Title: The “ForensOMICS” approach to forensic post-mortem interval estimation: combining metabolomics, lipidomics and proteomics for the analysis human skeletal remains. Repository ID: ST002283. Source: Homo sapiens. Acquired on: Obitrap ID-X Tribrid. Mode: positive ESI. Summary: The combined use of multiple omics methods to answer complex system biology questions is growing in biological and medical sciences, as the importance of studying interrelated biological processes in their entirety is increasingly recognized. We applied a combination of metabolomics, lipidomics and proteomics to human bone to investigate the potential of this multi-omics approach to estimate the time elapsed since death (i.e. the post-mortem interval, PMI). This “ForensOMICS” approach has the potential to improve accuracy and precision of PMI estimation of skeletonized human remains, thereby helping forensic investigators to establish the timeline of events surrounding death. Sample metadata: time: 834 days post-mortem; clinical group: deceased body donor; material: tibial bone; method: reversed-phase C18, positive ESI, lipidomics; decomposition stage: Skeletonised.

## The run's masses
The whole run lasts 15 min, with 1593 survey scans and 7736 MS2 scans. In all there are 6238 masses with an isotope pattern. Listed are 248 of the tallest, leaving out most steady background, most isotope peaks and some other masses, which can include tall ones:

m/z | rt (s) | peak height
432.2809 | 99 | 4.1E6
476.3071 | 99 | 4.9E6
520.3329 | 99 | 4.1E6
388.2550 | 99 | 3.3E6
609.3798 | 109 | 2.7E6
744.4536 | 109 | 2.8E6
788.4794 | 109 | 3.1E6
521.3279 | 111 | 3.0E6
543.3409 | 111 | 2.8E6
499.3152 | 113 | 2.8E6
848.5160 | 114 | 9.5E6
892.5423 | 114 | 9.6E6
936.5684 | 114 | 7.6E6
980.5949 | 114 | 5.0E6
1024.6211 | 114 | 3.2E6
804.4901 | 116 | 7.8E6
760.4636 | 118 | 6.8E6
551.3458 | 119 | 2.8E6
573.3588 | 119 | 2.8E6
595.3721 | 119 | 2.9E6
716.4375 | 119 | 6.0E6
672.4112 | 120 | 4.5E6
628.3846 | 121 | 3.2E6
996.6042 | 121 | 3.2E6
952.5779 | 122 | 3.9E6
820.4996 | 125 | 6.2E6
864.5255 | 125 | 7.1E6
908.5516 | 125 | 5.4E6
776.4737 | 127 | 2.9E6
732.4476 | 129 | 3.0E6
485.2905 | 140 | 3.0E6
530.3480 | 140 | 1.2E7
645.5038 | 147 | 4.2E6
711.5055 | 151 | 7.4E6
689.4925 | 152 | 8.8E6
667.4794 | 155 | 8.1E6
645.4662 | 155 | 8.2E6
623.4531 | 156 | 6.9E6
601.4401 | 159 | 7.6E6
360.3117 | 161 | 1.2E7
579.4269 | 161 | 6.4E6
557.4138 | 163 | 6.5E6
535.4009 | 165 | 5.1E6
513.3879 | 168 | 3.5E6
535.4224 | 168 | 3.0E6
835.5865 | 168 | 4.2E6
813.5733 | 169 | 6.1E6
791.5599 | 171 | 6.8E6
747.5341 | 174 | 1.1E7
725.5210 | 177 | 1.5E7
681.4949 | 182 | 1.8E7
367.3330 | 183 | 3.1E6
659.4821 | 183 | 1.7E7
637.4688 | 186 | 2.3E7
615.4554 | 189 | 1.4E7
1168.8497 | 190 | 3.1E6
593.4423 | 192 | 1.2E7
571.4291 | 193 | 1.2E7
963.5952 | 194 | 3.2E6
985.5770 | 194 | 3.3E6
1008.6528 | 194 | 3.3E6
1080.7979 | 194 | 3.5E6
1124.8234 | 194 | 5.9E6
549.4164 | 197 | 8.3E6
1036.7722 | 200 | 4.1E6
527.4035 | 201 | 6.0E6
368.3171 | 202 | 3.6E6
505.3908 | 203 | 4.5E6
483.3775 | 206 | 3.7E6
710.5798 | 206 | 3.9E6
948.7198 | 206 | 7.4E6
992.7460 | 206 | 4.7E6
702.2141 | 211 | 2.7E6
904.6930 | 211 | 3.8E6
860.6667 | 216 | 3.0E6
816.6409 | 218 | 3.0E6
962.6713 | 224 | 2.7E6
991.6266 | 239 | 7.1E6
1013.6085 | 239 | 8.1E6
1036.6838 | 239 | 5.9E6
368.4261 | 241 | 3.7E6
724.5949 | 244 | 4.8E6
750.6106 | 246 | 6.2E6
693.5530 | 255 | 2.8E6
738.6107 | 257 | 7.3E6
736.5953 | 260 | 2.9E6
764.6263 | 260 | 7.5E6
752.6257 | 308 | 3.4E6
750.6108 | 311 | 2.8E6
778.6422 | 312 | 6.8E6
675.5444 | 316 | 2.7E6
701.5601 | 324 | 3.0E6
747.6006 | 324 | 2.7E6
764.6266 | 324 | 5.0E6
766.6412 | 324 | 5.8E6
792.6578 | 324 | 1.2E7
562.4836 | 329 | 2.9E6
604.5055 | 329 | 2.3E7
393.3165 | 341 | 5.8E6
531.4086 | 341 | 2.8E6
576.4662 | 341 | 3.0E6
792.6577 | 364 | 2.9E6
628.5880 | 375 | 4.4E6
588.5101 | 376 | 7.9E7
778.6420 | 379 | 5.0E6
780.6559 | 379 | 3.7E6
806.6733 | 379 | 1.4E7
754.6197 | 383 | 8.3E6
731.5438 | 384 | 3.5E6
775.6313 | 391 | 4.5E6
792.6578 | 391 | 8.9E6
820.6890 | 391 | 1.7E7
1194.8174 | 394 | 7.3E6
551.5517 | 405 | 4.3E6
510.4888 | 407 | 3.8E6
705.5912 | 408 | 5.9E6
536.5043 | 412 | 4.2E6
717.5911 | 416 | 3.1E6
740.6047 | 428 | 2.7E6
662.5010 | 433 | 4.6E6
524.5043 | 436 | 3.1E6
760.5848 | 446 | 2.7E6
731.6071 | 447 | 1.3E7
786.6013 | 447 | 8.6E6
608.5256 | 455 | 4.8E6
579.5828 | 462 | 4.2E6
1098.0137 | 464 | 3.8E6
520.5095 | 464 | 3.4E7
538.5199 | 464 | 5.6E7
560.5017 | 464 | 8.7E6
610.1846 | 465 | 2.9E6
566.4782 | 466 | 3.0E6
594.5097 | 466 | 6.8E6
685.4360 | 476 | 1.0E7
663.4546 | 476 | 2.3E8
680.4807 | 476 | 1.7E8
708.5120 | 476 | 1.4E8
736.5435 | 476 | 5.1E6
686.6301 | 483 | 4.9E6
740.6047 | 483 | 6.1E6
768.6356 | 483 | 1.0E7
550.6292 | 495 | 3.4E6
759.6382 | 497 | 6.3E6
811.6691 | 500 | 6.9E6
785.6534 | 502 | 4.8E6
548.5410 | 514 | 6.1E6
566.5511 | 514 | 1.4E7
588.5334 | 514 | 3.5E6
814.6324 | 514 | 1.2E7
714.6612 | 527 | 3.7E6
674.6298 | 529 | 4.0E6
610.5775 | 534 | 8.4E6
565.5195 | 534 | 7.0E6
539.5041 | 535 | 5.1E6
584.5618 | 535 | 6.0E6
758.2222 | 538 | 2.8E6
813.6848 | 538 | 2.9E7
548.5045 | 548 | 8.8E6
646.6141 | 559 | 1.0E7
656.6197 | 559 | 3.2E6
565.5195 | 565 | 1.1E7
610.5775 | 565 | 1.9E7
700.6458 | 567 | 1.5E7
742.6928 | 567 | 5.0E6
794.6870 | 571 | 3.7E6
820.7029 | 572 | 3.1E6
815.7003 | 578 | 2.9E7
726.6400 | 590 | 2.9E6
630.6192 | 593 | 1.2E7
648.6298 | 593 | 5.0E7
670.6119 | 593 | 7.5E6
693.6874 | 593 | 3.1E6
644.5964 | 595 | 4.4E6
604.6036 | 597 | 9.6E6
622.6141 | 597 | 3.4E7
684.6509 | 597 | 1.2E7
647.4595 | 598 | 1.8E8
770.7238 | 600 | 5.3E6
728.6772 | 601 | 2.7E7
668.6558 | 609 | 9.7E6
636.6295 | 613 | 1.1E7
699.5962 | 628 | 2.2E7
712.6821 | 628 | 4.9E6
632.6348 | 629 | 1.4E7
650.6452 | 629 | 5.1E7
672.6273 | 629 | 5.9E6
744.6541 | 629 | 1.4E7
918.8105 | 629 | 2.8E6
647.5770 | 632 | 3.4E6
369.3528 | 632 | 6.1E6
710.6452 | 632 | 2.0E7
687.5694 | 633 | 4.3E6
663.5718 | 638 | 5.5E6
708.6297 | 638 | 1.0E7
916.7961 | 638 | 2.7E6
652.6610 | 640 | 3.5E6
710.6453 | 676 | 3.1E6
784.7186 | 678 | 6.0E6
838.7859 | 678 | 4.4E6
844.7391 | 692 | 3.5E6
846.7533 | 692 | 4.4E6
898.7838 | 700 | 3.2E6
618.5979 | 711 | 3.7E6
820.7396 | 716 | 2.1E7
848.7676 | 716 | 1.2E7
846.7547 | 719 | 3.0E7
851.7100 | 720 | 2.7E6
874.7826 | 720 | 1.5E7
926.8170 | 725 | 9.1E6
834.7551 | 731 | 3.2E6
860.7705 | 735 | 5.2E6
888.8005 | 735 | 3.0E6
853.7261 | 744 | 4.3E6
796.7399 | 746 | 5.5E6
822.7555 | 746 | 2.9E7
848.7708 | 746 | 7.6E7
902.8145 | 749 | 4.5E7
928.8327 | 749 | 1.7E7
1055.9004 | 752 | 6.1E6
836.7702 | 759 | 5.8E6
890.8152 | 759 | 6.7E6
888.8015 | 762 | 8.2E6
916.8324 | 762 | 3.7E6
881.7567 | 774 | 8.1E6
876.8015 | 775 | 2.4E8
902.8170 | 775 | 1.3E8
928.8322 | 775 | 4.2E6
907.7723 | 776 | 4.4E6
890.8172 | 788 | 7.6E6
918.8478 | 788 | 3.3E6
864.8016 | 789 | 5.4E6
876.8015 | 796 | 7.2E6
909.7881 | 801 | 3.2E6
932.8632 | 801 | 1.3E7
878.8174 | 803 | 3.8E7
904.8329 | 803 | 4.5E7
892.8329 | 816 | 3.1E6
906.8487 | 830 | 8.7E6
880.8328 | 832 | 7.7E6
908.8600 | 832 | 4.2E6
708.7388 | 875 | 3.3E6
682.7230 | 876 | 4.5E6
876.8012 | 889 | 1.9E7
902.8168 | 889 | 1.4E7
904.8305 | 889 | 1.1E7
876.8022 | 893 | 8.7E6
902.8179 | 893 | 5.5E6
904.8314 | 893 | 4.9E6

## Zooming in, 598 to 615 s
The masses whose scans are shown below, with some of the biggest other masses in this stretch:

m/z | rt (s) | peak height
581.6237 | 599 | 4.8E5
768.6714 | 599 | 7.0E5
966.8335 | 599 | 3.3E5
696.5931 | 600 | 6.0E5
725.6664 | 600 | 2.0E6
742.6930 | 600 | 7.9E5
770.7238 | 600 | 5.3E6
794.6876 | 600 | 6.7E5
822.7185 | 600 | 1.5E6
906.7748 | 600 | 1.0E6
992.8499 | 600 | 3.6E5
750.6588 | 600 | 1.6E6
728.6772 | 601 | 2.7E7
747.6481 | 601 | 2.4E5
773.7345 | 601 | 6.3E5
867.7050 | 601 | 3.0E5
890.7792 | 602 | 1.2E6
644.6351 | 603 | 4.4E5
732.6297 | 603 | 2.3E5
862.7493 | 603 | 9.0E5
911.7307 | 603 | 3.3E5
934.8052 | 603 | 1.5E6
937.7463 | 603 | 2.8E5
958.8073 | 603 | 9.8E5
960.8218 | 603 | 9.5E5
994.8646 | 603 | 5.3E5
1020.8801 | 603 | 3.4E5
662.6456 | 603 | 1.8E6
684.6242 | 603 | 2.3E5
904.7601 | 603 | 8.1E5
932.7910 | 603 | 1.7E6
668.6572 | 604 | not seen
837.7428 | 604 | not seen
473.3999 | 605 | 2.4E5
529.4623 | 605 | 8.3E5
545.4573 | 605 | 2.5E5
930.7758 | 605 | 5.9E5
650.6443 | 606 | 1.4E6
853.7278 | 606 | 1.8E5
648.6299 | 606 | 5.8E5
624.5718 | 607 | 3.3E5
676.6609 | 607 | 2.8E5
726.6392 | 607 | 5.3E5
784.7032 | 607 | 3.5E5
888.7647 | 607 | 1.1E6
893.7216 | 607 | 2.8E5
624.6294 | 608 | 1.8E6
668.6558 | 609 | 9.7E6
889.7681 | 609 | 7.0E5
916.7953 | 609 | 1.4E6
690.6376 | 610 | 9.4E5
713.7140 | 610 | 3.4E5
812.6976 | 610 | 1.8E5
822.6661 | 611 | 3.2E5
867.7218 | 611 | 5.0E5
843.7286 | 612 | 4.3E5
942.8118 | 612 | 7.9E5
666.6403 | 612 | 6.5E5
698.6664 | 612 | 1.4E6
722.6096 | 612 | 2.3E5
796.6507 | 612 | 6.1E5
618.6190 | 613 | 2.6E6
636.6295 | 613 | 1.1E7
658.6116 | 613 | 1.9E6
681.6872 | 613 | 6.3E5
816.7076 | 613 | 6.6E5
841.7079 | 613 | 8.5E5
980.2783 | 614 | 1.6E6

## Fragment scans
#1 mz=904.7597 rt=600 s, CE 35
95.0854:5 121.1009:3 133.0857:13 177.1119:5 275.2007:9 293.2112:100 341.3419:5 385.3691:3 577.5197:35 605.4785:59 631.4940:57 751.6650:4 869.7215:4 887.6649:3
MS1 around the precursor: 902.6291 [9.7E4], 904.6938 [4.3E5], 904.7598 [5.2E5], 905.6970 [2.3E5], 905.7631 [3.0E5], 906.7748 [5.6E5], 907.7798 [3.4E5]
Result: Peaks explained: 631.4940 C39H67O6+, 605.4785 C37H65O6+, 577.5197 C37H69O4+, 341.3419 C22H45O2+, 293.2112 C18H29O3+, 275.2007 C18H27O2+. Best ion formula, uncertain: C55H102NO8+.

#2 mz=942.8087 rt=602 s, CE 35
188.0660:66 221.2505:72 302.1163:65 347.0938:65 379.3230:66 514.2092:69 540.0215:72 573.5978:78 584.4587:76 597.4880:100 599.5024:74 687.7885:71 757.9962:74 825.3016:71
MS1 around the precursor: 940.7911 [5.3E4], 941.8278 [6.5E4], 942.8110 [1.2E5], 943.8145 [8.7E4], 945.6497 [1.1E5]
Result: Best ion formula, uncertain: C59H108NO7+. This scan alone may not settle the call.

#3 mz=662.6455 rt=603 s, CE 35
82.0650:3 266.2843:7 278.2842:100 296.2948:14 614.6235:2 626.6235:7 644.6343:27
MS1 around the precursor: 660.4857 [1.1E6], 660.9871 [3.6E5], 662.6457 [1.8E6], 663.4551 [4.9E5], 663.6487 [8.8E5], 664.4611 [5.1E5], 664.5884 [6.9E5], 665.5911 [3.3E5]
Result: Fragments: 644.6343 C43H82NO2+, 296.2948 C19H38NO+, 278.2842 C19H36N+. A weak lead: Cer 43:2;O2, C43H83NO3, [M+H]+.

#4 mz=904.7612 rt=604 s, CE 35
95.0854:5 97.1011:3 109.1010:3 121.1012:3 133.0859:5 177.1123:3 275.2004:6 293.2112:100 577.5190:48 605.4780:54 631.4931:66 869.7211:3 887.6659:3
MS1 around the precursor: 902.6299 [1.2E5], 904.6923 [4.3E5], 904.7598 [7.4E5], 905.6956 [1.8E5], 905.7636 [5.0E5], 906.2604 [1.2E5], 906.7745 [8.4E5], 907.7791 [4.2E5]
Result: Peaks explained: 631.4931 C39H67O6+, 605.4780 C37H65O6+, 577.5190 C37H69O4+, 293.2112 C18H29O3+. Tentative: TG 52:4;O2 (C55H98O8, [M+NH4]+). Compound class: triacylglycerol.

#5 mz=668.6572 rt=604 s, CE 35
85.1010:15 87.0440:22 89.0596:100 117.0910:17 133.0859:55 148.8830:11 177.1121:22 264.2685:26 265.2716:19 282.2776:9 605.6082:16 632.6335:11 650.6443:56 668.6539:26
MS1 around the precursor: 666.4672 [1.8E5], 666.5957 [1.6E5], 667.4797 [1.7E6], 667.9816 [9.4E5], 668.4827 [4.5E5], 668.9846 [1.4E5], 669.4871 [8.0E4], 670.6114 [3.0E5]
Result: Peaks explained: 650.6443 C42H84NO3+, 264.2685 C18H34N+, 87.0440 C4H7O2+. A weak lead: Cer 42:0;O3, C42H85NO4, [M+H]+.

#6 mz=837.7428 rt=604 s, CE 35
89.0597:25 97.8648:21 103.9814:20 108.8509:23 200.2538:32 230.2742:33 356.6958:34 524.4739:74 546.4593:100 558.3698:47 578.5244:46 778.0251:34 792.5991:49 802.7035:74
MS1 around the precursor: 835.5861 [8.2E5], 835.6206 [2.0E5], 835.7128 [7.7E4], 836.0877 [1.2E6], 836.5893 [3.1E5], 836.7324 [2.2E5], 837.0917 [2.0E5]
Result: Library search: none. No confident formula. Precursor loses H2O + NH3 to 802.7035. Small ions: 89.0597 C4H9O2+. Often a marker: 89.0597 (polyethylene glycol unit); isomers are possible.

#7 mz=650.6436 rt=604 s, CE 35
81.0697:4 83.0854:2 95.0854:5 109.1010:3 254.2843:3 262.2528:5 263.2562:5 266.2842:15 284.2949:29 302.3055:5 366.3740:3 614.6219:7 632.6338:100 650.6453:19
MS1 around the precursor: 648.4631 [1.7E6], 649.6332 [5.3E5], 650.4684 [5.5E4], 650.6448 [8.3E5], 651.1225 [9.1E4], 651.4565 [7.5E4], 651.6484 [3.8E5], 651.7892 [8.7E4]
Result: Peaks explained: 632.6338 C42H82NO2+, 614.6219 C42H80NO+, 284.2949 C18H38NO+, 266.2842 C18H36N+. The ion is C42H84NO3+. Likely class: Sphingolipids.

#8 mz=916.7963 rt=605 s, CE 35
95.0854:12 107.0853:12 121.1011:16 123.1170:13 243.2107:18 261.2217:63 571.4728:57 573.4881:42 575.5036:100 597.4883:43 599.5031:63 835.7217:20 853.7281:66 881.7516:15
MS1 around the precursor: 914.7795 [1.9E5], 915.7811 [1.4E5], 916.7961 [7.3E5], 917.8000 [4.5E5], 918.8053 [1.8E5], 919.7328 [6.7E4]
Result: Assigned product ions: 853.7281 C55H97O6+, 599.5031 C39H67O4+, 575.5036 C37H67O4+, 261.2217 C18H29O+. Ion C57H106NO7+, likely [M+NH4]+ of C57H102O7; structure open. Likely class: Glycerolipids.

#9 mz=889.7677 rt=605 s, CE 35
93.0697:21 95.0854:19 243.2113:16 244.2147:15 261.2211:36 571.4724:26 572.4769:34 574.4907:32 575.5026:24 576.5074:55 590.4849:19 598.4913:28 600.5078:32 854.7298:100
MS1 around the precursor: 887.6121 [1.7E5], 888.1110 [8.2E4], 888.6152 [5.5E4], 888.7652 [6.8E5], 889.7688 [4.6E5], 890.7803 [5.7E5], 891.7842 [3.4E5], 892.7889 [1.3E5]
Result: The ion is C55H102NO7+. What was isolated is the M+1 isotope of that ion.

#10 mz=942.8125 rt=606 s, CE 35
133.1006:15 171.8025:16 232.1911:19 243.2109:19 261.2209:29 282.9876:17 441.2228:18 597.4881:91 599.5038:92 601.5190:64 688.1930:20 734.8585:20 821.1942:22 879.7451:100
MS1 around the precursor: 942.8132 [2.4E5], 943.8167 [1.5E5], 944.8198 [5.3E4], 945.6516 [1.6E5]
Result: Ion C59H108NO7+, likely [M+NH4]+ of C59H104O7; structure open. This scan alone may not settle the call.

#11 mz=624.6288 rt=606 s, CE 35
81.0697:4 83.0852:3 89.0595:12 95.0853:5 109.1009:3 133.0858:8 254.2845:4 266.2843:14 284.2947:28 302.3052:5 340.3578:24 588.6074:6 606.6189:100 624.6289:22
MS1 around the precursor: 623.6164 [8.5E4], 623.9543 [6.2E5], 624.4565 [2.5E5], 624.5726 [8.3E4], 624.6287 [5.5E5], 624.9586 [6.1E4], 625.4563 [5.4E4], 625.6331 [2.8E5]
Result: Neutral losses: H2O (water) to 606.6189. Lipid Cer 40:0;O2 (C40H81NO3, [M+H]+), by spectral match. Only the total of carbons and double bonds is known. Compound class: ceramide.

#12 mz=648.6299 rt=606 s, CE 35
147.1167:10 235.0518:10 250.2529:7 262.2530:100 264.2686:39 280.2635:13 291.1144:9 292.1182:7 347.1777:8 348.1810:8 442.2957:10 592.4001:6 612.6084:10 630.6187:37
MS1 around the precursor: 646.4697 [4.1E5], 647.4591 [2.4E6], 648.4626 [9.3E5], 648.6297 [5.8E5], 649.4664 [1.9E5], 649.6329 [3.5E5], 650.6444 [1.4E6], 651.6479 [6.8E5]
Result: Peaks explained: 630.6187 C42H80NO2+, 264.2686 C18H34N+, 262.2530 C18H32N+. Ion C42H82NO3+, likely [M+H]+ of C42H81NO3; structure open.

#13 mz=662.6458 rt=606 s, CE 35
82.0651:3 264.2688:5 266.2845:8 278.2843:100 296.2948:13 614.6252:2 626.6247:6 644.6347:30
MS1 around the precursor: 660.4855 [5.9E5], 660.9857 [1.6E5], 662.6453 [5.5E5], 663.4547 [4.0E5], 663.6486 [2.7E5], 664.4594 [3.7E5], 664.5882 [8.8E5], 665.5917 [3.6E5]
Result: Assigned product ions: 644.6347 C43H82NO2+, 278.2843 C19H36N+. A weak lead: Cer 43:2;O2, C43H83NO3, [M+H]+.

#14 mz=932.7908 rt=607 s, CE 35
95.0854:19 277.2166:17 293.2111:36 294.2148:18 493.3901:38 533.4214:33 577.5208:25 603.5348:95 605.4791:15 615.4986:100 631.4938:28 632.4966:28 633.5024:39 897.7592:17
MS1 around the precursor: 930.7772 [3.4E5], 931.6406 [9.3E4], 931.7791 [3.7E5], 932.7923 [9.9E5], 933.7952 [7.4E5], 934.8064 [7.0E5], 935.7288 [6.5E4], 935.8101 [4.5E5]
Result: Peaks explained: 615.4986 C39H67O5+, 603.5348 C39H71O4+. Ion C57H106NO8+, likely [M+NH4]+ of C57H102O8; structure open. Likely class: Glycerolipids.

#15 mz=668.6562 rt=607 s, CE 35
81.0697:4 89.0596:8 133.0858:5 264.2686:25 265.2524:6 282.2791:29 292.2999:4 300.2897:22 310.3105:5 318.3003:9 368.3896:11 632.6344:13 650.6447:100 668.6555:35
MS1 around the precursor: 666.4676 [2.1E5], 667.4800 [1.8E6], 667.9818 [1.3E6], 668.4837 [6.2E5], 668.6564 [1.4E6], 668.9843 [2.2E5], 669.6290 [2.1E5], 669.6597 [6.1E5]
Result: Peaks explained: 650.6447 C42H84NO3+, 282.2791 C18H36NO+. Probably Cer 42:0;O3, C42H85NO4, as [M+H]+.

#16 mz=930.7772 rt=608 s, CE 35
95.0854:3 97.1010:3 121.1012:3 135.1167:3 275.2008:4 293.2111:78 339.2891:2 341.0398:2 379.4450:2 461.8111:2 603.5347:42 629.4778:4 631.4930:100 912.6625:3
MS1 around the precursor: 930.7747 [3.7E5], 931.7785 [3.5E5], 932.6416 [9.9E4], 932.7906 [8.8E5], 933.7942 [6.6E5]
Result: Fragment formulas: 631.4930 C39H67O6+, 293.2111 C18H29O3+. Ion C57H104NO8+, likely [M+NH4]+ of C57H100O8; structure open. Likely class: Glycerolipids.

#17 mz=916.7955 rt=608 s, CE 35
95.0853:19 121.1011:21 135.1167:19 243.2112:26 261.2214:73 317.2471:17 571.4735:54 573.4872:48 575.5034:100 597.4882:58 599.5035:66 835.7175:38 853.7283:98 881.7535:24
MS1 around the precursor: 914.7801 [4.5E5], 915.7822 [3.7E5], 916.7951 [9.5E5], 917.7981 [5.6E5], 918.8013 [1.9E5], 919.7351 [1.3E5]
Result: Assigned ions: 853.7283 C55H97O6+, 575.5034 C37H67O4+. Ion C57H106NO7+, likely [M+NH4]+ of C57H102O7; structure open. Likely class: Glycerolipids.

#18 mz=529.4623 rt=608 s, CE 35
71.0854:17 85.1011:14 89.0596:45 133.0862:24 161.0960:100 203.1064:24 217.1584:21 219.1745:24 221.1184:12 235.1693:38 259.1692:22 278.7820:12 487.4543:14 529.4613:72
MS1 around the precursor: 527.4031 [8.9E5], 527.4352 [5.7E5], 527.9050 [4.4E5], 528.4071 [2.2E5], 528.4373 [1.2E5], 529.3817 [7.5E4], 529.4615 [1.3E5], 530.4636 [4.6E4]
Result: Peaks explained: 235.1693 C15H23O2+, 219.1745 C15H23O+, 203.1064 C13H15O2+, 161.0960 C11H13O+. Best ion formula, uncertain: C35H61O3+.

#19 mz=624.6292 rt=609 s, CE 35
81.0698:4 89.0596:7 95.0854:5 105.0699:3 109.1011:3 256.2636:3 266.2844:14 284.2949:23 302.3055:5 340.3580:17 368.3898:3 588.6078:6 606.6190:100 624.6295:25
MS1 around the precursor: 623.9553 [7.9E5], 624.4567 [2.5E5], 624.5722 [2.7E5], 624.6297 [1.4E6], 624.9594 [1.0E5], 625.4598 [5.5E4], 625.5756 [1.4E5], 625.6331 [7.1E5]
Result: Assigned ions: 606.6190 C40H80NO2+, 284.2949 C18H38NO+. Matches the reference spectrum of Cer 40:0;O2: C40H81NO3, ion [M+H]+. (ceramide)

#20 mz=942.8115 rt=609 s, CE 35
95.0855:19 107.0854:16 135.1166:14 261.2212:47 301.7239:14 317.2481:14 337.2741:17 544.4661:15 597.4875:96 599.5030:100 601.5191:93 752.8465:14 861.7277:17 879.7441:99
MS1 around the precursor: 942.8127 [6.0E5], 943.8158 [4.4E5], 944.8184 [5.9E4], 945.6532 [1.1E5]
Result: Assigned ions: 879.7441 C57H99O6+, 599.5030 C39H67O4+, 597.4875 C39H65O4+. Ion C59H108NO7+, likely [M+NH4]+ of C59H104O7; structure open.

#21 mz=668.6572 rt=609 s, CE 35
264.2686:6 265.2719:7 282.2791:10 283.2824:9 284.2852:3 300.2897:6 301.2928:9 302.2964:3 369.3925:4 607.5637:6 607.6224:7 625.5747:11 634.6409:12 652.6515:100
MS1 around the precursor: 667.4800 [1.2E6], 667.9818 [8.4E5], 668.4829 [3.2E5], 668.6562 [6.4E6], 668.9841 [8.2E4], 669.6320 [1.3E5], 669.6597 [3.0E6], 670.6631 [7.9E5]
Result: Assigned ions: 300.2897 C18H38NO2+, 282.2791 C18H36NO+, 264.2686 C18H34N+. Best ion formula, uncertain: C42H86NO4+. Much of the strong signal is not assigned to this ion.

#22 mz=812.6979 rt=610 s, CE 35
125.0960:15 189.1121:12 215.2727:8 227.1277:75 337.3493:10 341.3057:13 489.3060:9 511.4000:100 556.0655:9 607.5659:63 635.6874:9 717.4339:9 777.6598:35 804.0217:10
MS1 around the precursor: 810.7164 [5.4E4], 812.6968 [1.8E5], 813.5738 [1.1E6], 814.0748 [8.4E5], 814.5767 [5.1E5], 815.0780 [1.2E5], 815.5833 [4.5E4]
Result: Assigned product ions: 511.4000 C30H55O6+, 227.1277 C12H19O4+. Best ion formula, uncertain: C48H94NO8+.

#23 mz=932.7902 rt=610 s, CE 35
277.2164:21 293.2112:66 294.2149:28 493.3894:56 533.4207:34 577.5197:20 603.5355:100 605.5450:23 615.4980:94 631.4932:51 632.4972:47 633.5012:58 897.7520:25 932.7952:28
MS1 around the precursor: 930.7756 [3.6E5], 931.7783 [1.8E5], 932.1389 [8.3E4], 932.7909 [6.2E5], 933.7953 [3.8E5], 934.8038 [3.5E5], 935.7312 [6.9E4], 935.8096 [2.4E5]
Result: Fragment formulas: 615.4980 C39H67O5+, 603.5355 C39H71O4+, 493.3894 C30H53O5+, 293.2112 C18H29O3+. Ion C57H106NO8+, likely [M+NH4]+ of C57H102O8; structure open. Likely class: Glycerolipids.

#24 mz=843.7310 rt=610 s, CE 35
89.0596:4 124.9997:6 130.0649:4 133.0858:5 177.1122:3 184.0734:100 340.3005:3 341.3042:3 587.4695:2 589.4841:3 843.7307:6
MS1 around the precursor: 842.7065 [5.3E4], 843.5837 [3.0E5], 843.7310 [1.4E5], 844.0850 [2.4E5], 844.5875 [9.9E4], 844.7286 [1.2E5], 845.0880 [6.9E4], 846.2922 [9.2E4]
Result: Assigned ions: 184.0734 C5H15NO4P+, 124.9997 C2H6O4P+. [M+H]+ of SM 44:1;O2, C49H99N2O6P.

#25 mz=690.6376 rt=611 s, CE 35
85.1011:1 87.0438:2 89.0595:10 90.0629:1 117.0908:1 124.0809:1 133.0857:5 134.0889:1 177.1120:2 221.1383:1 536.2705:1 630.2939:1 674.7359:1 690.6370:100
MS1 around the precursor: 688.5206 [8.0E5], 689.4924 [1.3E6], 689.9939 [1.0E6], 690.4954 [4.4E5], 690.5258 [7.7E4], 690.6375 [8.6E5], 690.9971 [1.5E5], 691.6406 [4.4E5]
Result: Elutes with scan 15, and the two masses fit one molecule, C42H85NO4, as [M+H]+ there and [M+Na]+ here. Probably Cer 42:0;O3, C42H85NO4, as [M+Na]+. This ion alone may not settle the call. The spectrum may be mixed.

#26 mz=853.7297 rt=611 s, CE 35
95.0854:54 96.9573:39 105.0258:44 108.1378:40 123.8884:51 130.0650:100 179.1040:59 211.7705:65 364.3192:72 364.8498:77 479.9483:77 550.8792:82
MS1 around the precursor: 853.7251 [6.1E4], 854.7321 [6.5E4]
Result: Comes out with scan 8, which has this ion among its fragments, so it may be a piece broken off in the ion source. Without that clue: The ion is C55H97O6+. This scan alone may not settle the call. Much of the strong signal is not assigned to this ion.

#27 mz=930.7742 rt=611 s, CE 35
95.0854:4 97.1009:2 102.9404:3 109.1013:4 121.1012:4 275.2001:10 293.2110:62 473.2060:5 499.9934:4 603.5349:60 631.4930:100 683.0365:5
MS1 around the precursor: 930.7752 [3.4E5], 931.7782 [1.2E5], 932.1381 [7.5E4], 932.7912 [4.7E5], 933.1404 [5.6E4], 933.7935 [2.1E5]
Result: Peaks explained: 631.4930 C39H67O6+, 603.5349 C39H71O4+, 293.2110 C18H29O3+. Ion C57H104NO8+, likely [M+NH4]+ of C57H100O8; structure open. Likely class: Glycerolipids.

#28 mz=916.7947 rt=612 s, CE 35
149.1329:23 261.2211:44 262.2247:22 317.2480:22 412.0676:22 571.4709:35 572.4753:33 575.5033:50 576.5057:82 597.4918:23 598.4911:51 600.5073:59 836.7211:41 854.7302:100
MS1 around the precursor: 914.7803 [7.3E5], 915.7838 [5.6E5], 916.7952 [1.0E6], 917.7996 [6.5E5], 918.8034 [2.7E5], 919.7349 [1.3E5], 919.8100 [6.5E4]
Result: Best ion formula, uncertain: C57H106NO7+. This scan alone may not settle the call.

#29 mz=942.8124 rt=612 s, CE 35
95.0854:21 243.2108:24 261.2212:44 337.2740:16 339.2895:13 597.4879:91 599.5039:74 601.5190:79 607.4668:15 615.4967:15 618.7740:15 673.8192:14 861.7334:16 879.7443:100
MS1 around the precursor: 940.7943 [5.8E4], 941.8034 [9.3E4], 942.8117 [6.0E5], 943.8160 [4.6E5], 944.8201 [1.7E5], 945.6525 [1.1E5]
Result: Assigned ions: 879.7443 C57H99O6+, 601.5190 C39H69O4+, 599.5039 C39H67O4+, 597.4879 C39H65O4+, 261.2212 C18H29O+, 243.2108 C18H27+. Ion C59H108NO7+, likely [M+NH4]+ of C59H104O7; structure open.

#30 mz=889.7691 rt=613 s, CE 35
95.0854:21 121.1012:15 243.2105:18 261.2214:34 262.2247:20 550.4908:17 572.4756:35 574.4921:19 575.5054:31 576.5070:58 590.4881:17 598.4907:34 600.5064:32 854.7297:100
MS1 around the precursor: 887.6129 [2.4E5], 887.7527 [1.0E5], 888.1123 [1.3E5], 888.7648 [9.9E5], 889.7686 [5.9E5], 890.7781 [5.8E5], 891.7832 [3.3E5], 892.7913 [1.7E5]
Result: The ion is C55H102NO7+. What was isolated is the M+1 isotope of that ion.

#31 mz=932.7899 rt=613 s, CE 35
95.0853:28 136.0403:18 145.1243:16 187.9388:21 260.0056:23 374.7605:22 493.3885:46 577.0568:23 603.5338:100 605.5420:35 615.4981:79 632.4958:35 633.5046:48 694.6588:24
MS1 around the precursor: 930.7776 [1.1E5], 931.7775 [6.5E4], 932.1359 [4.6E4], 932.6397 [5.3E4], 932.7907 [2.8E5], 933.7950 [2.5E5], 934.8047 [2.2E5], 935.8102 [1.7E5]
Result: The ion is C57H106NO8+. This scan alone may not settle the call.

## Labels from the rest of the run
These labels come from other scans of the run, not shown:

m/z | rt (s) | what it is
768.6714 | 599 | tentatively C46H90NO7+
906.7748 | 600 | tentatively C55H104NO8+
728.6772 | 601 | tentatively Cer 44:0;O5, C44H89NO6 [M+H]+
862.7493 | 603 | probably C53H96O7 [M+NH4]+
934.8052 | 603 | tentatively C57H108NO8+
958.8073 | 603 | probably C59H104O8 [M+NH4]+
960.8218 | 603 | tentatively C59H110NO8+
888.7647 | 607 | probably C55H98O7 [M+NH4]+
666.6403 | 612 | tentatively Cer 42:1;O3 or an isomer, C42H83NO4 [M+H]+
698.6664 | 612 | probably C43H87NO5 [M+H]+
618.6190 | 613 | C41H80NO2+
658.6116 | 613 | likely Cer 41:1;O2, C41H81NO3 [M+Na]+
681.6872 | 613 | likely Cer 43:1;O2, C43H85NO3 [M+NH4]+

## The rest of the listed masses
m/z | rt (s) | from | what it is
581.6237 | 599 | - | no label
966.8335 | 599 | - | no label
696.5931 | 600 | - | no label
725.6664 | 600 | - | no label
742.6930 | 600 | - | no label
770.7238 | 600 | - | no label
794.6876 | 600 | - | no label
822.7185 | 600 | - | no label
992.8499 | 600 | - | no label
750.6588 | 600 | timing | probably [M+Na]+ of the molecule that gives 728.6772 (tentatively Cer 44:0;O5)
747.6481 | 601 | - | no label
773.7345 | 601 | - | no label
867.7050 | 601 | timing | probably [M+Na]+ of the molecule that gives 862.7493 (C53H96O7)
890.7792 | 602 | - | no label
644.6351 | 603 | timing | probably [M+H-H2O]+ of the molecule that gives 662.6456 (tentatively Cer 43:2;O2)
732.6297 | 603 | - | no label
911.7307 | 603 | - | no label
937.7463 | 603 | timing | probably [M+Na]+ of the molecule that gives 932.7910 (C57H102O8)
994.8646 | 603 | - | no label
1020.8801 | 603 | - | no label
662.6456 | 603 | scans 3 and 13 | tentatively Cer 43:2;O2, C43H83NO3 [M+H]+
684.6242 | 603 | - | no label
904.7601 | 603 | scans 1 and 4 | tentatively TG 52:4;O2 or an isomer, C55H98O8 [M+NH4]+
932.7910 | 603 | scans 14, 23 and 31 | probably C57H102O8 [M+NH4]+
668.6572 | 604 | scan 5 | tentatively Cer 42:0;O3, C42H85NO4 [M+H]+ (not in the survey scan, so doubtful)
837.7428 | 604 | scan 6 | no label
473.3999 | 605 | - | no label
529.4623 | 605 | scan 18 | tentatively C35H61O3+
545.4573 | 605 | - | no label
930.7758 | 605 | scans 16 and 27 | probably C57H100O8 [M+NH4]+
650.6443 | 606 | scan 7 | C42H84NO3+
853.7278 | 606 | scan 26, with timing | C55H97O6+, probably an in-source fragment of the molecule that gives 916.7953 (C57H102O7)
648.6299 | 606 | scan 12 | probably C42H81NO3 [M+H]+
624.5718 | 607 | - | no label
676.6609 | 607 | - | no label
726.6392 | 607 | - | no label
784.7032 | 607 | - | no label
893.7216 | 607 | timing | probably [M+Na]+ of the molecule that gives 888.7647 (C55H98O7)
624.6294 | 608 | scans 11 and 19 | putatively Cer 40:0;O2, C40H81NO3 [M+H]+
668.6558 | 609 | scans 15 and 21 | likely Cer 42:0;O3, C42H85NO4 [M+H]+
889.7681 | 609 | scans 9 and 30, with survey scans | probably an isotope peak of 888.7647
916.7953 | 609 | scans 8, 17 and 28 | probably C57H102O7 [M+NH4]+
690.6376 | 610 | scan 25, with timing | probably [M+Na]+ of the molecule that gives 668.6558 (likely Cer 42:0;O3)
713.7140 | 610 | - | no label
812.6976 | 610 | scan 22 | tentatively C48H94NO8+
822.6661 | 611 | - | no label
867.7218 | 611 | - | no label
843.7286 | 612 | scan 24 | SM 44:1;O2, C49H99N2O6P [M+H]+
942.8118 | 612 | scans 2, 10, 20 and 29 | probably C59H104O7 [M+NH4]+
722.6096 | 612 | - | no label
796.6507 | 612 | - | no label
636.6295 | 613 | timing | probably [M+H]+ of the molecule that gives 658.6116 (likely Cer 41:1;O2)
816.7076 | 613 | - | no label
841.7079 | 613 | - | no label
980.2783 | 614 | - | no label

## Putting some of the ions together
- At 601 s, 2 masses probably come from one molecule, tentatively Cer 44:0;O5 (C44H89NO6): 728.6772 [M+H]+ and 750.6588 [M+Na]+.
- At 603 s, 2 masses probably come from one molecule, C53H96O7: 862.7493 [M+NH4]+ and 867.7050 [M+Na]+.
- At 603 s, 2 masses probably come from one molecule, tentatively Cer 43:2;O2 (C43H83NO3): 662.6456 [M+H]+ and 644.6351 [M+H-H2O]+.
- At 603 s, 2 masses probably come from one molecule, C57H102O8: 932.7910 [M+NH4]+ and 937.7463 [M+Na]+.
- At 607 s, 2 masses probably come from one molecule, C55H98O7: 888.7647 [M+NH4]+ and 893.7216 [M+Na]+.
- At 609 s, 2 masses probably come from one molecule, likely Cer 42:0;O3 (C42H85NO4): 668.6558 [M+H]+ and 690.6376 [M+Na]+.
- At 609 s, 2 masses probably come from one molecule, C57H102O7: 916.7953 [M+NH4]+ and 853.7278 fragment.
- At 613 s, 2 masses probably come from one molecule, likely Cer 41:1;O2 (C41H81NO3): 658.6116 [M+Na]+ and 636.6295 [M+H]+.